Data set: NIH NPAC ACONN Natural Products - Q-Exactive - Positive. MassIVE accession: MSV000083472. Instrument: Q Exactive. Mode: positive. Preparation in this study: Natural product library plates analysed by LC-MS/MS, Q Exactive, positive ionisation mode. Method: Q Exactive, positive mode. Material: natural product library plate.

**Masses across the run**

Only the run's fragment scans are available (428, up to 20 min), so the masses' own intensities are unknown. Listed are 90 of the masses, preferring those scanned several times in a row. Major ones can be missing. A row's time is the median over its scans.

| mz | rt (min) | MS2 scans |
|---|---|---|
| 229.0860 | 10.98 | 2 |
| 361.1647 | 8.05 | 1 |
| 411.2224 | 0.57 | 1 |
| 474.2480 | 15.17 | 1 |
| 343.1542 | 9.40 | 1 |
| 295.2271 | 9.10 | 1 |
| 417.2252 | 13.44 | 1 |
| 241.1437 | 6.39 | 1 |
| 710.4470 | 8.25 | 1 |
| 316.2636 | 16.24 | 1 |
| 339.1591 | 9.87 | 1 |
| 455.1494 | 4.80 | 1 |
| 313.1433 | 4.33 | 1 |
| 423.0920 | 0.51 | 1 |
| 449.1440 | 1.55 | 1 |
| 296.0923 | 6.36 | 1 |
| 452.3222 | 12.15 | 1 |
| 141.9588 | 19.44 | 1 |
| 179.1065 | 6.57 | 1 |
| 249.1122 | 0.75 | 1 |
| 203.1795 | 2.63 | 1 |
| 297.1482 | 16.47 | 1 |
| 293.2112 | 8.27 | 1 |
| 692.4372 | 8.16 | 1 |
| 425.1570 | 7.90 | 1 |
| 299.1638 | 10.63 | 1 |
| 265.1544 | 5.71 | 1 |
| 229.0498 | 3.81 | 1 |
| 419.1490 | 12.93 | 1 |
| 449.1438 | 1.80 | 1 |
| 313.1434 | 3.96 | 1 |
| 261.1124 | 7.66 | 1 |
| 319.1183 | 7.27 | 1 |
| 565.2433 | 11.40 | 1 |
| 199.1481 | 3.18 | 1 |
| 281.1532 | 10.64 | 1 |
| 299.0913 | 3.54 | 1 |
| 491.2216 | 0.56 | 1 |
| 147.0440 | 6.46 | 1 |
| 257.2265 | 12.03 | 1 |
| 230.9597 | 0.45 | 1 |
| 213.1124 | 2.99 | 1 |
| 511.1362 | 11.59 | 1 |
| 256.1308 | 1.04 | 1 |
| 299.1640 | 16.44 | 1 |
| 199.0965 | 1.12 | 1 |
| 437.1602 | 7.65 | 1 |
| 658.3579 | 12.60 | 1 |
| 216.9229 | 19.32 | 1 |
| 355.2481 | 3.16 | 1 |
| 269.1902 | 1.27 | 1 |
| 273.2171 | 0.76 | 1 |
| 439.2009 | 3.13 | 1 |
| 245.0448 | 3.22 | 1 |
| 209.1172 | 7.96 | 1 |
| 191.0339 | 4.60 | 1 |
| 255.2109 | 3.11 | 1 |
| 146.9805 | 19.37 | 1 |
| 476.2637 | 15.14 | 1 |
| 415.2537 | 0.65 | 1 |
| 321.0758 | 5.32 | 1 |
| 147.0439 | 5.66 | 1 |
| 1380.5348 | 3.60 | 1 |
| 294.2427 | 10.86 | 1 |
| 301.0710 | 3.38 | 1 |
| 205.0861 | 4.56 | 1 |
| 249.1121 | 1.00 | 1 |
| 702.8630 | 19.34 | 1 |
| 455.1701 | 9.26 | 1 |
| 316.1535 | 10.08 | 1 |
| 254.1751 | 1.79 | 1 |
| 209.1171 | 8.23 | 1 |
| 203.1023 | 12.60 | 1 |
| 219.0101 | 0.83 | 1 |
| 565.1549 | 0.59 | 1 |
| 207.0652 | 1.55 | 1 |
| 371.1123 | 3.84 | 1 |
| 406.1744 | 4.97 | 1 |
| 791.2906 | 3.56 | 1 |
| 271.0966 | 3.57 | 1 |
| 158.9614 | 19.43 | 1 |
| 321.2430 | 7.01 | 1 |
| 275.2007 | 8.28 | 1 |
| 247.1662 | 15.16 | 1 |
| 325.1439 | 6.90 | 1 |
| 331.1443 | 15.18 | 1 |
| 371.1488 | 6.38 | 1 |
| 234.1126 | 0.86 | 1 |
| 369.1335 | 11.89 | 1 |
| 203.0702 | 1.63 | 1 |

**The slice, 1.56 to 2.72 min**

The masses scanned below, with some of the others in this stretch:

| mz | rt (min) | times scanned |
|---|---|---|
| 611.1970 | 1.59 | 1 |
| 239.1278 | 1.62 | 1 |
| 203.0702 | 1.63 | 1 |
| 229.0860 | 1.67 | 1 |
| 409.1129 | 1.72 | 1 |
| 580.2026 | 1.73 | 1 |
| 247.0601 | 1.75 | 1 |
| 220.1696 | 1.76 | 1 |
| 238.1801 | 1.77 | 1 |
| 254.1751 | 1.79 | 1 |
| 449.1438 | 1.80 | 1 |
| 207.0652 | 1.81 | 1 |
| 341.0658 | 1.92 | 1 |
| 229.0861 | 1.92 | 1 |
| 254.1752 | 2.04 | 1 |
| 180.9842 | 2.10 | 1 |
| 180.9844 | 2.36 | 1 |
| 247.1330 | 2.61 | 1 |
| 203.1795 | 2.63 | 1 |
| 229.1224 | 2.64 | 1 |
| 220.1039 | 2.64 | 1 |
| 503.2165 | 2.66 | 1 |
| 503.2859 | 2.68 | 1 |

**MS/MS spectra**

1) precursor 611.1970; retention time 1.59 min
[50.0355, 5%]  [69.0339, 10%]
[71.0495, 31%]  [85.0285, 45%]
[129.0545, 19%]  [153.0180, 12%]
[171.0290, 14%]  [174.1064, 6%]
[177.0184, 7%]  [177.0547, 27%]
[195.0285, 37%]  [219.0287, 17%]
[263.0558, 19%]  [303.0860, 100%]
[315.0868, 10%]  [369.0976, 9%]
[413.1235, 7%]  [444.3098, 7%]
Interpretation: [M+H]+ of C28H34O15: Neohesperidin, COc1ccc(C2CC(=O)c3c(O)cc(OC4OC(CO)C(O)C(O)C4OC4OC(C)C(O)C(O)C4O)cc3O2)cc1O, or an isomer much like it. Likely class: Flavonoids.
Fragment ions:
69.0339 = C4H5O+
71.0495 = C4H7O+
85.0285 = C4H5O2+
129.0545 = C6H9O3+
153.0180 = C7H5O4+
171.0290 = C7H7O5+
177.0184 = C9H5O4+
177.0547 = C10H9O3+
195.0285 = C9H7O5+
219.0287 = C11H7O5+
263.0558 = C13H11O6+
303.0860 = C16H15O6+
315.0868 = C17H15O6+
369.0976 = C20H17O7+
413.1235 = C22H21O8+

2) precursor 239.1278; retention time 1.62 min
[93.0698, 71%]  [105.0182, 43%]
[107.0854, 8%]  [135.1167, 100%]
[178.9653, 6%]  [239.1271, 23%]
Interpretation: Likely formula C13H18O4 ([M+H]+, ion C13H19O4+).
Fragment ions:
93.0698 = C7H9+
105.0182 = C3H5O4+
107.0854 = C8H11+
135.1167 = C10H15+
239.1271 = C13H19O4+ precursor

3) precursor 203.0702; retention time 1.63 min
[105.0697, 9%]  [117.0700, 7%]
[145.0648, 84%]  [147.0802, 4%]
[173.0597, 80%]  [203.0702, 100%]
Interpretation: Ion formula C12H11O3+; adduct and structure open.
Fragment ions:
105.0697 = C8H9+ (C4H2O3 lost)
117.0700 = C9H9+ (C3H2O3 lost)
145.0648 = C10H9O+ (C2H2O2 lost)
147.0802 = C10H11O+ (C2O2 lost)
173.0597 = C11H9O2+ (CH2O lost)
203.0702 = C12H11O3+ precursor

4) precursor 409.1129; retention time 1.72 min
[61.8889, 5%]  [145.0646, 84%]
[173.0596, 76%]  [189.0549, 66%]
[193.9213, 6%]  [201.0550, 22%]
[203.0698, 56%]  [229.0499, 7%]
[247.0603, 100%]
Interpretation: Likely formula C19H20O10 ([M+H]+, ion C19H21O10+).
Fragment ions:
145.0646 = C10H9O+
173.0596 = C11H9O2+
189.0549 = C11H9O3+
201.0550 = C12H9O3+
203.0698 = C12H11O3+
229.0499 = C13H9O4+
247.0603 = C13H11O5+

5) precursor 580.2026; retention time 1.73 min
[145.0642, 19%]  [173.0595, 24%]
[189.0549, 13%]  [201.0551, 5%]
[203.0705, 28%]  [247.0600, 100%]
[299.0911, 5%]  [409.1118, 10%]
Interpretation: Level 2: alpha-peltatin-beta-D-glucoside | C27H30O13 | [M+NH4]+ | COc1cc(C2c3cc4c(c(OC5OC(CO)C(O)C(O)C5O)c3CC3COC(=O)C32)OCO4)cc(OC)c1O No standard was run, so an isomer is possible. (Lignans, neolignans and related compounds > Lignan glycosides).
Fragment ions:
145.0642 = C10H9O+
173.0595 = C11H9O2+
189.0549 = C11H9O3+
203.0705 = C12H11O3+
247.0600 = C13H11O5+
299.0911 = C17H15O5+
409.1118 = C19H21O10+

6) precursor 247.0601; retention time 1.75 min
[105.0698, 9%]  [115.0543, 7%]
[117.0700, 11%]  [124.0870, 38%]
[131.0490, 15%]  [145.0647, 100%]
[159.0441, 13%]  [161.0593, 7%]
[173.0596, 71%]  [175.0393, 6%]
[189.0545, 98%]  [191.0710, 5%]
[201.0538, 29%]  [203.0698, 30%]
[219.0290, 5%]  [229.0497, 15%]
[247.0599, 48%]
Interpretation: Ion formula C13H11O5+; adduct and structure open.
Fragment ions:
115.0543 = C9H7+
117.0700 = C9H9+
131.0490 = C9H7O+
145.0647 = C10H9O+
159.0441 = C10H7O2+ (C3H4O3 lost)
161.0593 = C10H9O2+ (C3H2O3 lost)
173.0596 = C11H9O2+ (C2H2O3 lost)
175.0393 = C10H7O3+ (C3H4O2 lost)
189.0545 = C11H9O3+ (C2H2O2 lost)
191.0710 = C11H11O3+ (C2O2 lost)
201.0538 = C12H9O3+ (CH2O2 lost)
203.0698 = C12H11O3+ (CO2 lost)
219.0290 = C11H7O5+ (C2H4 lost)
229.0497 = C13H9O4+ (H2O lost)
247.0599 = C13H11O5+ precursor

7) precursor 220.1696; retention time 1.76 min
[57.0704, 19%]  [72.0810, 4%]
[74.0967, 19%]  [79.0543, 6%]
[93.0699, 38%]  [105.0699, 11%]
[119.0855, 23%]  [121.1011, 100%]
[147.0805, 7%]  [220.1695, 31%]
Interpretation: Ion formula C14H22NO+; adduct and structure open.
Fragment ions:
57.0704 = C4H9+
72.0810 = C4H10N+
74.0967 = C4H12N+
79.0543 = C6H7+
93.0699 = C7H9+
105.0699 = C8H9+
119.0855 = C9H11+
121.1011 = C9H13+ (C5H9NO lost)
147.0805 = C10H11O+ (C4H11N lost)
220.1695 = C14H22NO+ precursor

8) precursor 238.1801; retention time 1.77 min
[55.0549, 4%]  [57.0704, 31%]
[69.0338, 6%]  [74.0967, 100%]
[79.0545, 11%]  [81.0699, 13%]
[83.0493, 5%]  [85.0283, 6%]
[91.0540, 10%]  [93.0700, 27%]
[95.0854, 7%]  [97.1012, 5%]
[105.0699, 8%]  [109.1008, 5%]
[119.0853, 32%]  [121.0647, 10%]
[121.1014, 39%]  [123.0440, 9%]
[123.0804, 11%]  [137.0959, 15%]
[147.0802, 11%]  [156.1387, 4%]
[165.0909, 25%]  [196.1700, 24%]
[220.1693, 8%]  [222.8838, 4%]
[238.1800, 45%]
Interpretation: Ion formula C14H24NO2+; adduct and structure open.
Fragment ions:
55.0549 = C4H7+
57.0704 = C4H9+
69.0338 = C4H5O+
74.0967 = C4H12N+
79.0545 = C6H7+
81.0699 = C6H9+
83.0493 = C5H7O+
85.0283 = C4H5O2+
91.0540 = C7H7+
93.0700 = C7H9+
95.0854 = C7H11+
97.1012 = C7H13+
105.0699 = C8H9+
109.1008 = C8H13+
119.0853 = C9H11+
121.0647 = C8H9O+
121.1014 = C9H13+
123.0440 = C7H7O2+
123.0804 = C8H11O+
137.0959 = C9H13O+
156.1387 = C9H18NO+ (C5H6O lost)
165.0909 = C10H13O2+ (C4H11N lost)
196.1700 = C12H22NO+ (C2H2O lost)
220.1693 = C14H22NO+ (H2O lost)
238.1800 = C14H24NO2+ precursor

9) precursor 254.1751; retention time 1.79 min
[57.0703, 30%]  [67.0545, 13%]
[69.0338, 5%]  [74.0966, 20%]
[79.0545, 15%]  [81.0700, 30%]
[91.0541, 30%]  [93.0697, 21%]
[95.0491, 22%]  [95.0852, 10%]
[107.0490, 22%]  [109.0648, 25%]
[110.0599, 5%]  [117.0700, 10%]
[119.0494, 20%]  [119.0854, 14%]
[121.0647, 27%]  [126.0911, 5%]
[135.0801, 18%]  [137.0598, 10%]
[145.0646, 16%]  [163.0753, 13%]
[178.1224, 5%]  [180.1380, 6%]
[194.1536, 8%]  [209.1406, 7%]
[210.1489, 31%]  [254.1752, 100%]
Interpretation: A weak lead: FA 10:3;O2 amide of isobutylamine, C14H23NO3, [M+H]+.
Fragment ions:
57.0703 = C4H9+
67.0545 = C5H7+
69.0338 = C4H5O+
74.0966 = C4H12N+
79.0545 = C6H7+
81.0700 = C6H9+
91.0541 = C7H7+
93.0697 = C7H9+
95.0491 = C6H7O+
95.0852 = C7H11+
107.0490 = C7H7O+
109.0648 = C7H9O+
110.0599 = C6H8NO+
117.0700 = C9H9+
119.0494 = C8H7O+
119.0854 = C9H11+
121.0647 = C8H9O+
126.0911 = C7H12NO+
135.0801 = C9H11O+
137.0598 = C8H9O2+
178.1224 = C11H16NO+ (C3H8O2 lost)
180.1380 = C11H18NO+ (C3H6O2 lost)
194.1536 = C12H20NO+ (C2H4O2 lost)
209.1406 = C12H19NO2+•
210.1489 = C12H20NO2+ (C2H4O lost)
254.1752 = C14H24NO3+ precursor

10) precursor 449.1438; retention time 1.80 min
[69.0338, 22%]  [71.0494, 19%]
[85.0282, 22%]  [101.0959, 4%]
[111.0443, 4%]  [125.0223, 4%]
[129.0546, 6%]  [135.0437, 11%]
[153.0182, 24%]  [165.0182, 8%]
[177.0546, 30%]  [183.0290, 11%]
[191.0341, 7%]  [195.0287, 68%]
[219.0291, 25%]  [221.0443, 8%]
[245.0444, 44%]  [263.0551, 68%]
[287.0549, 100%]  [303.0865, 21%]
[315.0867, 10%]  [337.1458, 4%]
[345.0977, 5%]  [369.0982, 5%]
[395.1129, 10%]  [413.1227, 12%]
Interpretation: Likely formula C22H24O10 ([M+H]+, ion C22H25O10+). Likely class: Flavonoids.
Fragment ions:
69.0338 = C4H5O+
71.0494 = C4H7O+
85.0282 = C4H5O2+
101.0959 = C6H13O+
111.0443 = C6H7O2+
129.0546 = C6H9O3+
135.0437 = C8H7O2+
153.0182 = C7H5O4+
165.0182 = C8H5O4+
177.0546 = C10H9O3+
183.0290 = C8H7O5+
191.0341 = C10H7O4+
195.0287 = C9H7O5+
219.0291 = C11H7O5+
221.0443 = C11H9O5+
245.0444 = C13H9O5+
263.0551 = C13H11O6+
287.0549 = C15H11O6+
303.0865 = C16H15O6+
315.0867 = C17H15O6+
345.0977 = C18H17O7+
395.1129 = C22H19O7+ (3 H2O lost)
413.1227 = C22H21O8+ (2 H2O lost)

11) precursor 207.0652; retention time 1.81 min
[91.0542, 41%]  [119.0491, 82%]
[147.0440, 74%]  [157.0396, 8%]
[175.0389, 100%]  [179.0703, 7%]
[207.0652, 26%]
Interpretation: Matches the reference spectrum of Sinapic acid. Formula C11H12O5, ion [M+H-H2O]+, structure COc1cc(C=CC(=O)O)cc(OC)c1O.
Fragment ions:
91.0542 = C7H7+ benzyl/tropylium
119.0491 = C8H7O+ (C3H4O3 lost)
147.0440 = C9H7O2+ coumaroyl acylium
175.0389 = C10H7O3+ (CH4O lost)
179.0703 = C10H11O3+ (CO lost)
207.0652 = C11H11O4+ precursor

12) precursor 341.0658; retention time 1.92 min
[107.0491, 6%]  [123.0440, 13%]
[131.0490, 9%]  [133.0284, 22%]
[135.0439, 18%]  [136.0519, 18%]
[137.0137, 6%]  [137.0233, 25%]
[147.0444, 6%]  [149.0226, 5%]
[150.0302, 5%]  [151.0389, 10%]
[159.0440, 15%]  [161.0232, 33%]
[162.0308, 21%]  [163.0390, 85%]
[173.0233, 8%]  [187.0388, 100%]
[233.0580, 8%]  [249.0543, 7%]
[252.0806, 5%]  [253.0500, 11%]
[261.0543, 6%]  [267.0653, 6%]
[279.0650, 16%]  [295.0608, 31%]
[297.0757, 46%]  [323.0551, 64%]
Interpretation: Ion formula C18H13O7+; adduct and structure open.
Fragment ions:
107.0491 = C7H7O+
123.0440 = C7H7O2+
131.0490 = C9H7O+
133.0284 = C8H5O2+
135.0439 = C8H7O2+
136.0519 = C8H8O2+•
137.0233 = C7H5O3+
147.0444 = C9H7O2+
149.0226 = C8H5O3+
151.0389 = C8H7O3+
159.0440 = C10H7O2+
161.0232 = C9H5O3+
162.0308 = C9H6O3+•
163.0390 = C9H7O3+
187.0388 = C11H7O3+
249.0543 = C16H9O3+ (C2H4O4 lost)
253.0500 = C15H9O4+ (C3H4O3 lost)
261.0543 = C17H9O3+ (CH4O4 lost)
267.0653 = C16H11O4+ (C2H2O3 lost)
279.0650 = C17H11O4+ (CH2O3 lost)
295.0608 = C17H11O5+ (CH2O2 lost)
297.0757 = C17H13O5+ (CO2 lost)
323.0551 = C18H11O6+ (H2O lost)

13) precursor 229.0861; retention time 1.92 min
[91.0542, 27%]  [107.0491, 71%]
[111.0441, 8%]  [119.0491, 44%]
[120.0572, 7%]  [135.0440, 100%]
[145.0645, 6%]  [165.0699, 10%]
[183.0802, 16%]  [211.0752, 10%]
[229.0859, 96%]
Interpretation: Likely O=C1C=C(C=Cc2ccc(O)cc2)C=C(O)C1 (C14H12O3, [M+H]+). Likely class: Stilbenes.
Structure candidates for C14H12O3 [M+H]+, most likely first:
O=C1C=C(C=Cc2ccc(O)cc2)C=C(O)C1: 0.75
not listed: 0.25
Fragment ions:
91.0542 = C7H7+ benzyl/tropylium
107.0491 = C7H7O+
111.0441 = C6H7O2+ from *C1=CC(=O)CC(O)=C1
119.0491 = C8H7O+ from *C=Cc1ccc(O)cc1
135.0440 = C8H7O2+ from *C=CC1=CC(=O)CC(O)=C1
145.0645 = C10H9O+ (C4H4O2 lost)
165.0699 = C13H9+ (CH2O2 + H2O lost)
183.0802 = C13H11O+ (CH2O2 lost)
211.0752 = C14H11O2+ (H2O lost)
229.0859 = C14H13O3+ precursor

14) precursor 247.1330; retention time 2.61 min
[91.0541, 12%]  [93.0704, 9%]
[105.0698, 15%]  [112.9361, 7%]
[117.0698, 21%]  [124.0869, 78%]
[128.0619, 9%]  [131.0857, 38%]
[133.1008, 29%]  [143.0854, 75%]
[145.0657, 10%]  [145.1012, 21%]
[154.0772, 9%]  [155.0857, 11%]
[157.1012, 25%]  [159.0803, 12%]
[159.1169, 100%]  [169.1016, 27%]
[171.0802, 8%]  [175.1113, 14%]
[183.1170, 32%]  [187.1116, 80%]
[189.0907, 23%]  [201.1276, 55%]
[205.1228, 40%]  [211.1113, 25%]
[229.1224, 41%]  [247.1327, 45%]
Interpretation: Ion formula C15H19O3+; adduct and structure open.
Structure candidates, most likely first:
Arglabin, C=C1C(=O)OC2C1CCC1(C)OC13CC=C(C)C23 as [M+H]+: 0.10
8-Epi-Xanthatine, C=C1C(=O)OC2CC(C)C(C=CC(C)=O)=CCC12 as [M+H]+: 0.09
C=C1C(=O)OC2CC(C)(CCCC(C)=O)C(=O)CC12 as [M+H-H2O]+: 0.06
not listed: 0.75
Fragment ions:
91.0541 = C7H7+
93.0704 = C7H9+
105.0698 = C8H9+
117.0698 = C9H9+
131.0857 = C10H11+
133.1008 = C10H13+
143.0854 = C11H11+
145.0657 = C10H9O+
145.1012 = C11H13+
155.0857 = C12H11+ (C3H8O3 lost)
157.1012 = C12H13+ (C3H6O3 lost)
159.0803 = C11H11O+ (C4H8O2 lost)
159.1169 = C12H15+ (C3H4O3 lost)
169.1016 = C13H13+ (C2H6O3 lost)
171.0802 = C12H11O+ (C3H8O2 lost)
175.1113 = C12H15O+ (C3H4O2 lost)
183.1170 = C14H15+ (CH2O2 + H2O lost)
187.1116 = C13H15O+ (C2H4O2 lost)
189.0907 = C12H13O2+ (C3H6O lost)
201.1276 = C14H17O+ (CH2O2 lost)
205.1228 = C13H17O2+ (C2H2O lost)
211.1113 = C15H15O+ (2 H2O lost)
229.1224 = C15H17O2+ (H2O lost)
247.1327 = C15H19O3+ precursor

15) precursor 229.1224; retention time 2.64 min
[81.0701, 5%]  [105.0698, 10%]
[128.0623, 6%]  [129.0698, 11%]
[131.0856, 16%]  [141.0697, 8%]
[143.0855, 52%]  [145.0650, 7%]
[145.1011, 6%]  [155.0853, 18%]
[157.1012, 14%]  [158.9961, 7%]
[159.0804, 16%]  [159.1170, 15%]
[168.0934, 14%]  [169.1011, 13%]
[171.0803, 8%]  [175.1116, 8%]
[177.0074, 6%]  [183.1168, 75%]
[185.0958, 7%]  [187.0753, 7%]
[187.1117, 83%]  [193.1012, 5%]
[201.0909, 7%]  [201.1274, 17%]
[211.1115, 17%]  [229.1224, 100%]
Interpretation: Ion formula C15H17O2+; adduct and structure open.
Fragment ions:
81.0701 = C6H9+
105.0698 = C8H9+
129.0698 = C10H9+
131.0856 = C10H11+ (C5H6O2 lost)
141.0697 = C11H9+ (C4H8O2 lost)
143.0855 = C11H11+ (C4H6O2 lost)
145.0650 = C10H9O+ (C5H8O lost)
145.1011 = C11H13+ (C4H4O2 lost)
155.0853 = C12H11+ (C3H6O2 lost)
157.1012 = C12H13+ (C3H4O2 lost)
159.0804 = C11H11O+ (C4H6O lost)
159.1170 = C12H15+ (C3H2O2 lost)
168.0934 = C13H12+•
169.1011 = C13H13+ (C2H4O2 lost)
171.0803 = C12H11O+ (C3H6O lost)
175.1116 = C12H15O+ (C3H2O lost)
183.1168 = C14H15+ (CH2O2 lost)
185.0958 = C13H13O+ (C2H4O lost)
187.0753 = C12H11O2+ (C3H6 lost)
187.1117 = C13H15O+ (C2H2O lost)
193.1012 = C15H13+ (2 H2O lost)
201.0909 = C13H13O2+ (C2H4 lost)
201.1274 = C14H17O+ (CO lost)
211.1115 = C15H15O+ (H2O lost)
229.1224 = C15H17O2+ precursor

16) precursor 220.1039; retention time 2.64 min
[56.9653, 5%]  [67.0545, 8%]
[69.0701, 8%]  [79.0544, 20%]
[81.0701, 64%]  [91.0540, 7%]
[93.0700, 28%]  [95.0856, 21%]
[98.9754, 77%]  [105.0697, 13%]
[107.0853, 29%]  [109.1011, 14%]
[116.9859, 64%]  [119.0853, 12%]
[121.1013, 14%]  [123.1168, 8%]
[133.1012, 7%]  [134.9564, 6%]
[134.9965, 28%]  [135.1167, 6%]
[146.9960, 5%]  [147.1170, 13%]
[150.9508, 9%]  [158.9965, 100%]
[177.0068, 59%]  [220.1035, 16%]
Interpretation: Small ions: 147.1170 C11H15+, 95.0856 C7H11+, 93.0700 C7H9+, 91.0540 C7H7+, 81.0701 C6H9+, 79.0544 C6H7+, 69.0701 C5H9+. No formula scored well. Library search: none.

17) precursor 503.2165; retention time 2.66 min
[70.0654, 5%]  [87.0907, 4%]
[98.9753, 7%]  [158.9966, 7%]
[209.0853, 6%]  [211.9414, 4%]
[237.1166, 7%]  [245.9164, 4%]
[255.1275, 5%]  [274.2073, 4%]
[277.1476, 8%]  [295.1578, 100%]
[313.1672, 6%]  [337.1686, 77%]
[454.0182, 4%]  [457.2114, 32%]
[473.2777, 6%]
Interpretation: Neutral losses: CH2O2 to 457.2114. Small ions: 70.0654 C4H8N+. No formula scored well. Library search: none.

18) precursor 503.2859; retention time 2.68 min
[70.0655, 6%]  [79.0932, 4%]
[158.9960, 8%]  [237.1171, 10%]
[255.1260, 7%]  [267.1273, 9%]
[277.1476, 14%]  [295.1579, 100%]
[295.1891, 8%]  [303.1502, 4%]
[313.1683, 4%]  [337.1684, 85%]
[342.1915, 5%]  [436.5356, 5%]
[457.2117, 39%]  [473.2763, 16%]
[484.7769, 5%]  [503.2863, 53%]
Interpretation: Neutral losses: CH2O to 473.2763. Small ions: 70.0655 C4H8N+. No formula scored well. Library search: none.

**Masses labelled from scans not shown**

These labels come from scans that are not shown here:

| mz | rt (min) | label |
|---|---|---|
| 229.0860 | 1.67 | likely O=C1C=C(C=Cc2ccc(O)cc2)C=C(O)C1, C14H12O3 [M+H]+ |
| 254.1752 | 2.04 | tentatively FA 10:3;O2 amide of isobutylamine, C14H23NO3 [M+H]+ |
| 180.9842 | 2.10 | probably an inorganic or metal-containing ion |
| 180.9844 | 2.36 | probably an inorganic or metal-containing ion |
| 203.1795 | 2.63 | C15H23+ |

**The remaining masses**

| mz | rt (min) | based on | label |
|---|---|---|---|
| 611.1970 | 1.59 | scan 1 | Neohesperidin or an isomer, C28H34O15 [M+H]+ |
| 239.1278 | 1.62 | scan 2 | probably C13H18O4 [M+H]+ |
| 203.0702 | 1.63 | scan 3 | C12H11O3+ |
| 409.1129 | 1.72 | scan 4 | probably C19H20O10 [M+H]+ |
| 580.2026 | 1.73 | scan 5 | putatively alpha-peltatin-beta-D-glucoside or an isomer, C27H30O13 [M+NH4]+ |
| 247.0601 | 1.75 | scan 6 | C13H11O5+ |
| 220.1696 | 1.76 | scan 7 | C14H22NO+ |
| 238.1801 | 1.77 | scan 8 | C14H24NO2+ |
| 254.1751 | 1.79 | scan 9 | tentatively FA 10:3;O2 amide of isobutylamine, C14H23NO3 [M+H]+ |
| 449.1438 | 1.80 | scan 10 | probably C22H24O10 [M+H]+ |
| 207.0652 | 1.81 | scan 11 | putatively Sinapic acid, C11H12O5 [M+H-H2O]+ |
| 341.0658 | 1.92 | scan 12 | C18H13O7+ |
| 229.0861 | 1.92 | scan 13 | likely O=C1C=C(C=Cc2ccc(O)cc2)C=C(O)C1, C14H12O3 [M+H]+ |
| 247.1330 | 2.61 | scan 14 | C15H19O3+ |
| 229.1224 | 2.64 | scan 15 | C15H17O2+ |
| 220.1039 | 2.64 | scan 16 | not assigned |
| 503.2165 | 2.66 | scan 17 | not assigned |
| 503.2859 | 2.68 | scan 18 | not assigned |